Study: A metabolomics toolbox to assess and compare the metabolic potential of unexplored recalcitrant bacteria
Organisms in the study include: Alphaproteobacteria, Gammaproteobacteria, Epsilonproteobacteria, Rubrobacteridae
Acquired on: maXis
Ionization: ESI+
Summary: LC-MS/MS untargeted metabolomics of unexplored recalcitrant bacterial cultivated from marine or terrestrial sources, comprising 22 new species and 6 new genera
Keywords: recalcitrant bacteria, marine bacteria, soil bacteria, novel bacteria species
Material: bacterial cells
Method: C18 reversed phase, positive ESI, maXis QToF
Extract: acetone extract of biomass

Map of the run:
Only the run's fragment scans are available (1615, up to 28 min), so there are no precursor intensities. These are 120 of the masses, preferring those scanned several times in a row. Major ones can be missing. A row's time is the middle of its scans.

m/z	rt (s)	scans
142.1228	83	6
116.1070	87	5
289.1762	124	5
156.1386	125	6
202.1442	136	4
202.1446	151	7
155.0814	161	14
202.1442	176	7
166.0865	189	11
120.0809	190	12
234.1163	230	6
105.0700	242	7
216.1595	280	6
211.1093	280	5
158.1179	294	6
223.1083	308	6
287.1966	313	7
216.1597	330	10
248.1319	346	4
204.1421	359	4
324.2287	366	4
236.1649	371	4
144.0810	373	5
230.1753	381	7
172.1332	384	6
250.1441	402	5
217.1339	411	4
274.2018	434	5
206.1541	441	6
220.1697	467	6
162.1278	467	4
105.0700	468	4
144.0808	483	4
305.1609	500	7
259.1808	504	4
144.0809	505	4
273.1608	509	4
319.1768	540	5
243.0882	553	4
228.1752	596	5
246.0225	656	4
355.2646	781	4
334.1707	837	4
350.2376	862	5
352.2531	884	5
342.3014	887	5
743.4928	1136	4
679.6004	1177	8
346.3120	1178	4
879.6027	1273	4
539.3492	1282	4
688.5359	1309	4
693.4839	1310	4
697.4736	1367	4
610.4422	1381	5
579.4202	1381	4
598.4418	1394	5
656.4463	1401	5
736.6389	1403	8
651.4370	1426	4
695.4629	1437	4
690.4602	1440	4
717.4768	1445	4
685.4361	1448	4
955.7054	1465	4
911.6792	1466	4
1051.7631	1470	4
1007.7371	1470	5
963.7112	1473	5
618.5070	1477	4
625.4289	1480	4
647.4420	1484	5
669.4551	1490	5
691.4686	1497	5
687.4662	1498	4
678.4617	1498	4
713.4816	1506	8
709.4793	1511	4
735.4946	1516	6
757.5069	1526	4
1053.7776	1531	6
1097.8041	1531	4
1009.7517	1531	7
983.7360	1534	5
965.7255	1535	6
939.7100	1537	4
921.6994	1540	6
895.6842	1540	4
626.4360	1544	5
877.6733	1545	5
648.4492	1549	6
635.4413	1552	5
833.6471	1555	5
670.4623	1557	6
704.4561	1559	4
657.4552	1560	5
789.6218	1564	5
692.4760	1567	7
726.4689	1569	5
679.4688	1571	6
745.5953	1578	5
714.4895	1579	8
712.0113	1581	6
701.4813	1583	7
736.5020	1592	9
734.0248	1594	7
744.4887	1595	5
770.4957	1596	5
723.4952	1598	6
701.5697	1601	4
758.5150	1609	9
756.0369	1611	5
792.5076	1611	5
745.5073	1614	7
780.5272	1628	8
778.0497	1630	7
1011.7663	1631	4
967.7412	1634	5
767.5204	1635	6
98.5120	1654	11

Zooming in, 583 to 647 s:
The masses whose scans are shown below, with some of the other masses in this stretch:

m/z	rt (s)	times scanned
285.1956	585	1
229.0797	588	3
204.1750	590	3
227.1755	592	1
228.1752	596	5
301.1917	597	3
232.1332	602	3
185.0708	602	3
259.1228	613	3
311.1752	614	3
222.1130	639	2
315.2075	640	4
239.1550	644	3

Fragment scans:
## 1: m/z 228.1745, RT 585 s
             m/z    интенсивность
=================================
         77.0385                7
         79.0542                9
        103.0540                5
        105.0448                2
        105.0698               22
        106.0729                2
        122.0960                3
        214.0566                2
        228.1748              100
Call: Composition C16H22N+; not identified further.
Peak assignments: m/z 228.1748 precursor; m/z 122.0960 C8H12N+ loss of C8H10; m/z 105.0698 C8H9+ loss of C8H13N; m/z 103.0540 C8H7+ loss of C8H15N; m/z 79.0542 C6H7+ loss of C10H15N; m/z 77.0385 C6H5+ loss of C10H17N

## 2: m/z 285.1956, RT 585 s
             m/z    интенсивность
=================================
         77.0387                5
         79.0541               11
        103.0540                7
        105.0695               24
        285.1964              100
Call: Ion C18H25N2O+, likely [M+H]+ of C18H24N2O; structure open.
Peak assignments: m/z 285.1964 precursor; m/z 105.0695 C8H9+ loss of C10H16N2O; m/z 103.0540 C8H7+ loss of C10H18N2O; m/z 79.0541 C6H7+; m/z 77.0387 C6H5+

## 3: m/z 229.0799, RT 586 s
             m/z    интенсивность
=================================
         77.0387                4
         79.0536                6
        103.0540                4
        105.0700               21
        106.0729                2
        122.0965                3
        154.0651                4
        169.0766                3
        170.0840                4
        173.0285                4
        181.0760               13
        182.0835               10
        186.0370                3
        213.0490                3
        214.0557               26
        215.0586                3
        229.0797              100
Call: Ion C13H13N2S+, likely [M+H]+ of C13H12N2S; structure open.
Peak assignments: m/z 229.0797 precursor; m/z 213.0490 C12H9N2S+ loss of CH4; m/z 186.0370 C11H8NS+ loss of C2H5N; m/z 181.0760 C12H9N2+ loss of CH4S; m/z 169.0766 C11H9N2+ loss of C2H4S; m/z 154.0651 C11H8N+ loss of C2H5NS; m/z 105.0700 C8H9+ loss of C5H4N2S; m/z 103.0540 C8H7+ loss of C5H6N2S; m/z 79.0536 C6H7+ loss of C7H6N2S; m/z 77.0387 C6H5+ loss of C7H8N2S
Possible structures for C13H12N2S [M+H]+ (probability): 0.22 1-methyl-4-methylthio-beta-carboline, CSc1cnc(C)c2[nH]c3ccccc3c12; 0.78 none of these

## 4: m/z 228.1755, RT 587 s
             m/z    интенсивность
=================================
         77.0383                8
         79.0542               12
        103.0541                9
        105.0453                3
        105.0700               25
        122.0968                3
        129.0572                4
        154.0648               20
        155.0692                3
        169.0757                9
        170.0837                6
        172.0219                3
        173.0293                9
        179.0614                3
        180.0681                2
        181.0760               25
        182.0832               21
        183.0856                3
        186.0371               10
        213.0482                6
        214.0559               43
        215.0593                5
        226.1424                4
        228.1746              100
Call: Composition C16H22N+; not identified further. A better scan would help confirm this.

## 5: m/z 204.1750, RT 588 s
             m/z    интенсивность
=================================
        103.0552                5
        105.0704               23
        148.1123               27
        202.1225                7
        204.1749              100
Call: Composition C14H22N+; not identified further.
Peak assignments: m/z 204.1749 precursor; m/z 148.1123 C10H14N+ loss of C4H8; m/z 105.0704 C8H9+ loss of C6H13N; m/z 103.0552 C8H7+ loss of C6H15N

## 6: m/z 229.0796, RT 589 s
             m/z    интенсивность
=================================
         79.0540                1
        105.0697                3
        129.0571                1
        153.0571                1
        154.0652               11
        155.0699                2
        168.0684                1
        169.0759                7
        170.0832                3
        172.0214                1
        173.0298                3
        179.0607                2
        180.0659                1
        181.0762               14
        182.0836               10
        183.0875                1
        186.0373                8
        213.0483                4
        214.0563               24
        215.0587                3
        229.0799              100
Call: Ion C13H13N2S+, likely [M+H]+ of C13H12N2S; structure open.
Peak assignments: m/z 229.0799 precursor; m/z 213.0483 C12H9N2S+ loss of CH4; m/z 186.0373 C11H8NS+ loss of C2H5N; m/z 181.0762 C12H9N2+ loss of CH4S; m/z 179.0607 C12H7N2+; m/z 172.0214 C10H6NS+ loss of C3H7N; m/z 169.0759 C11H9N2+ loss of C2H4S; m/z 154.0652 C11H8N+ loss of C2H5NS; m/z 105.0697 C8H9+ loss of C5H4N2S; m/z 79.0540 C6H7+ loss of C7H6N2S
Possible structures for C13H12N2S [M+H]+ (probability): 0.23 1-methyl-4-methylthio-beta-carboline, CSc1cnc(C)c2[nH]c3ccccc3c12; 0.77 none of these

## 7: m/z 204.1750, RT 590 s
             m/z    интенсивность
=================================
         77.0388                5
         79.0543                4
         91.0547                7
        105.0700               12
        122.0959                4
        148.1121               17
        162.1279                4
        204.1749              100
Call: Composition C14H22N+; not identified further.
Peak assignments: m/z 204.1749 precursor; m/z 162.1279 C11H16N+ loss of C3H6; m/z 148.1121 C10H14N+ loss of C4H8; m/z 122.0959 C8H12N+ loss of C6H10; m/z 105.0700 C8H9+ loss of C6H13N; m/z 91.0547 C7H7+ loss of C7H15N; m/z 79.0543 C6H7+ loss of C8H15N; m/z 77.0388 C6H5+ loss of C8H17N

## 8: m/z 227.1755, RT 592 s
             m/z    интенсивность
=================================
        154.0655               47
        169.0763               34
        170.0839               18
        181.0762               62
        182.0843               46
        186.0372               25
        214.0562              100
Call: Tentative composition C12H23N2O2+. Some main peaks are unassigned, so the spectrum may be mixed.

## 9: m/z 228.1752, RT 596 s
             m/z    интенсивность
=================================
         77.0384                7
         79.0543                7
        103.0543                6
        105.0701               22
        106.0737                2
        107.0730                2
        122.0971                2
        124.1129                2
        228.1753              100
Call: Composition C16H22N+; not identified further.
Peak assignments: m/z 228.1753 precursor; m/z 124.1129 C8H14N+ loss of C8H8; m/z 122.0971 C8H12N+ loss of C8H10; m/z 105.0701 C8H9+ loss of C8H13N; m/z 103.0543 C8H7+ loss of C8H15N; m/z 79.0543 C6H7+ loss of C10H15N; m/z 77.0384 C6H5+ loss of C10H17N

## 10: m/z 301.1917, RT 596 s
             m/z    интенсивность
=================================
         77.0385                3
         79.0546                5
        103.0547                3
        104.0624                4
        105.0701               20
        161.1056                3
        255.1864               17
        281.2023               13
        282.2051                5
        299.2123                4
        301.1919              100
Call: Composition C18H25N2O2+; not identified further.
Peak assignments: m/z 301.1919 precursor; m/z 255.1864 C17H23N2+ loss of CH2O2; m/z 105.0701 C8H9+ loss of C10H16N2O2; m/z 103.0547 C8H7+ loss of C10H18N2O2; m/z 79.0546 C6H7+; m/z 77.0385 C6H5+

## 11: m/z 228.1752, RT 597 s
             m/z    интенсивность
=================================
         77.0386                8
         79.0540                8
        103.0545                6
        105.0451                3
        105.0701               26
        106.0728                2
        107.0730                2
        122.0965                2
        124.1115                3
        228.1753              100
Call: Composition C16H22N+; not identified further.
Peak assignments: m/z 228.1753 precursor; m/z 124.1115 C8H14N+ loss of C8H8; m/z 122.0965 C8H12N+ loss of C8H10; m/z 105.0701 C8H9+ loss of C8H13N; m/z 103.0545 C8H7+ loss of C8H15N; m/z 79.0540 C6H7+ loss of C10H15N; m/z 77.0386 C6H5+ loss of C10H17N

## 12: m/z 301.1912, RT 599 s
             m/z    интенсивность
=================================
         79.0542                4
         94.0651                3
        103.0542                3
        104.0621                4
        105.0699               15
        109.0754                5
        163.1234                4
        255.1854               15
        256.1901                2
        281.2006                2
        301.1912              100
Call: Composition C18H25N2O2+; not identified further.
Peak assignments: m/z 301.1912 precursor; m/z 255.1854 C17H23N2+ loss of CH2O2; m/z 163.1234 C10H15N2+ loss of C8H10O2; m/z 109.0754 C6H9N2+ loss of C12H16O2; m/z 105.0699 C8H9+ loss of C10H16N2O2; m/z 103.0542 C8H7+ loss of C10H18N2O2; m/z 94.0651 C6H8N+; m/z 79.0542 C6H7+

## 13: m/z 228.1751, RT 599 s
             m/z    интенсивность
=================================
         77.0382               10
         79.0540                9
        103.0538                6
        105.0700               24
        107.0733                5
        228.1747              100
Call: Composition C16H22N+; not identified further.
Peak assignments: m/z 228.1747 precursor; m/z 105.0700 C8H9+ loss of C8H13N; m/z 103.0538 C8H7+ loss of C8H15N; m/z 79.0540 C6H7+ loss of C10H15N; m/z 77.0382 C6H5+ loss of C10H17N

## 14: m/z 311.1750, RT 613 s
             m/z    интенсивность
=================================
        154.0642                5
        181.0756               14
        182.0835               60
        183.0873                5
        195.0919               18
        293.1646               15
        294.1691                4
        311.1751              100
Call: Ion C19H23N2O2+, likely [M+H]+ of C19H22N2O2; structure open.
Peak assignments: m/z 311.1751 precursor; m/z 293.1646 C19H21N2O+ loss of H2O; m/z 195.0919 C13H11N2+ loss of C6H12O2; m/z 181.0756 C12H9N2+ loss of C7H14O2; m/z 154.0642 C11H8N+ loss of C8H15NO2
Possible structures for C19H22N2O2 [M+H]+ (probability): 0.17 O=C(O)CCCCCCCc1nccc2c1[nH]c1ccccc12 (in silico); 0.83 none of these

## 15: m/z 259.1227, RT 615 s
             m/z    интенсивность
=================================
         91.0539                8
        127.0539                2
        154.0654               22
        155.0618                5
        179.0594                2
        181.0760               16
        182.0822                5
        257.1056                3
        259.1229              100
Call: Ion C18H15N2+, likely [M+H]+ of C18H14N2; structure open.
Peak assignments: m/z 259.1229 precursor; m/z 181.0760 C12H9N2+ loss of C6H6; m/z 179.0594 C12H7N2+ loss of C6H8; m/z 155.0618 C10H7N2+ loss of C8H8; m/z 154.0654 C11H8N+ loss of C7H7N; m/z 127.0539 C10H7+ loss of C8H8N2; m/z 91.0539 C7H7+ loss of C11H8N2
Possible structures for C18H14N2 [M+H]+ (probability): 0.25 1-benzyl-9H-pyrido[3,4-b]indole, c1ccc(Cc2nccc3c2[nH]c2ccccc23)cc1; 0.08 Marinoquinoline C, c1ccc(Cc2nc3ccccc3c3cc[nH]c23)cc1; 0.67 none of these

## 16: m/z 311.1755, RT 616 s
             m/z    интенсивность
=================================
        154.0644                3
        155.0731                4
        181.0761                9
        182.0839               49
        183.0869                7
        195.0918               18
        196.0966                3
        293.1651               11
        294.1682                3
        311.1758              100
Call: Ion C19H23N2O2+, likely [M+H]+ of C19H22N2O2; structure open.
Peak assignments: m/z 311.1758 precursor; m/z 293.1651 C19H21N2O+ loss of H2O; m/z 195.0918 C13H11N2+ loss of C6H12O2; m/z 181.0761 C12H9N2+ loss of C7H14O2; m/z 154.0644 C11H8N+ loss of C8H15NO2
Possible structures for C19H22N2O2 [M+H]+ (probability): 0.17 O=C(O)CCCCCCCc1nccc2c1[nH]c1ccccc12 (in silico); 0.83 none of these

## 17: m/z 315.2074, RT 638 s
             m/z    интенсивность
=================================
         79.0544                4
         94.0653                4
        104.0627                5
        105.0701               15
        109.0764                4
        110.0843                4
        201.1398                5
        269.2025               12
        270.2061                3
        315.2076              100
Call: Ion C19H27N2O2+, likely [M+H]+ of C19H26N2O2; structure open.
Peak assignments: m/z 315.2076 precursor; m/z 269.2025 C18H25N2+ loss of CH2O2; m/z 201.1398 C13H17N2+ loss of C6H10O2; m/z 109.0764 C6H9N2+; m/z 105.0701 C8H9+; m/z 94.0653 C6H8N+; m/z 79.0544 C6H7+

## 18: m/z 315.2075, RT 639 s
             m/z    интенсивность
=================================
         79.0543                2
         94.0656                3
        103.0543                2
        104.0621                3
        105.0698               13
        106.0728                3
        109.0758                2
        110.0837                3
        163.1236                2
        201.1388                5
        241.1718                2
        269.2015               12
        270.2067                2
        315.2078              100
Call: Ion C19H27N2O2+, likely [M+H]+ of C19H26N2O2; structure open.
Peak assignments: m/z 315.2078 precursor; m/z 269.2015 C18H25N2+ loss of CH2O2; m/z 241.1718 C16H21N2+ loss of C3H6O2; m/z 201.1388 C13H17N2+ loss of C6H10O2; m/z 163.1236 C10H15N2+ loss of C9H12O2; m/z 109.0758 C6H9N2+; m/z 105.0698 C8H9+; m/z 103.0543 C8H7+; m/z 94.0656 C6H8N+; m/z 79.0543 C6H7+

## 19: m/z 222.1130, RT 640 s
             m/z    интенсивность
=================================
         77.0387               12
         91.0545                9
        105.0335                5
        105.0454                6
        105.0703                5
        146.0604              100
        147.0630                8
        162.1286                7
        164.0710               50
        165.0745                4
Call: Ion C12H16NO3+, likely [M+H]+ of C12H15NO3; structure open. Likely class: Benzene and substituted derivatives.
Peak assignments: m/z 164.0710 C9H10NO2+ loss of C3H6O; m/z 146.0604 C9H8NO+ loss of C3H8O2; m/z 105.0703 C8H9+ loss of C4H7NO3; m/z 105.0335 C7H5O+ loss of C5H11NO2; m/z 91.0545 C7H7+ loss of C5H9NO3; m/z 77.0387 C6H5+ loss of C6H11NO3
Possible structures for C12H15NO3 [M+H]+ (probability): 0.22 CC(=O)CC(C)Nc1ccccc1C(=O)O (in silico); 0.78 none of these

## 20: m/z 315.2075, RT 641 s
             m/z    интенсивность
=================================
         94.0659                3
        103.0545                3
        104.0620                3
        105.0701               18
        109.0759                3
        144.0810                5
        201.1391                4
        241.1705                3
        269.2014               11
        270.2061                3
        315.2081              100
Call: Ion C19H27N2O2+, likely [M+H]+ of C19H26N2O2; structure open.
Peak assignments: m/z 315.2081 precursor; m/z 269.2014 C18H25N2+ loss of CH2O2; m/z 241.1705 C16H21N2+ loss of C3H6O2; m/z 201.1391 C13H17N2+ loss of C6H10O2; m/z 144.0810 C10H10N+ loss of C9H17NO2; m/z 109.0759 C6H9N2+; m/z 105.0701 C8H9+; m/z 103.0545 C8H7+; m/z 94.0659 C6H8N+

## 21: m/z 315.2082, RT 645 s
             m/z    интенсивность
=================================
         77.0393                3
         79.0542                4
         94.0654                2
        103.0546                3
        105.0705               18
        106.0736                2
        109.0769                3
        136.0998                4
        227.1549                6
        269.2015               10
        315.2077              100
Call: Ion C19H27N2O2+, likely [M+H]+ of C19H26N2O2; structure open. Likely class: Benzene and substituted derivatives.
Peak assignments: m/z 315.2077 precursor; m/z 269.2015 C18H25N2+ loss of CH2O2; m/z 227.1549 C15H19N2+ loss of C4H8O2; m/z 109.0769 C6H9N2+; m/z 105.0705 C8H9+; m/z 103.0546 C8H7+; m/z 94.0654 C6H8N+; m/z 79.0542 C6H7+; m/z 77.0393 C6H5+

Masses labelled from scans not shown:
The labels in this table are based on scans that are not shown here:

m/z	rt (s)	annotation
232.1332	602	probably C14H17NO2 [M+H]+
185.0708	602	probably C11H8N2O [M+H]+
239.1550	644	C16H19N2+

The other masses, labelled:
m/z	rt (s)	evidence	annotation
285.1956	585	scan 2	probably C18H24N2O [M+H]+
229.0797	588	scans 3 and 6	probably C13H12N2S [M+H]+
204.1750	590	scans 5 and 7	C14H22N+
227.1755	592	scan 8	tentatively C12H23N2O2+ (the spectrum may be mixed)
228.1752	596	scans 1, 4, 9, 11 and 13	C16H22N+
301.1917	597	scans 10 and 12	C18H25N2O2+
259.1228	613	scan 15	probably C18H14N2 [M+H]+
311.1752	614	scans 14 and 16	probably C19H22N2O2 [M+H]+
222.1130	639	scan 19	probably C12H15NO3 [M+H]+
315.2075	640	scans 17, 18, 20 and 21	probably C19H26N2O2 [M+H]+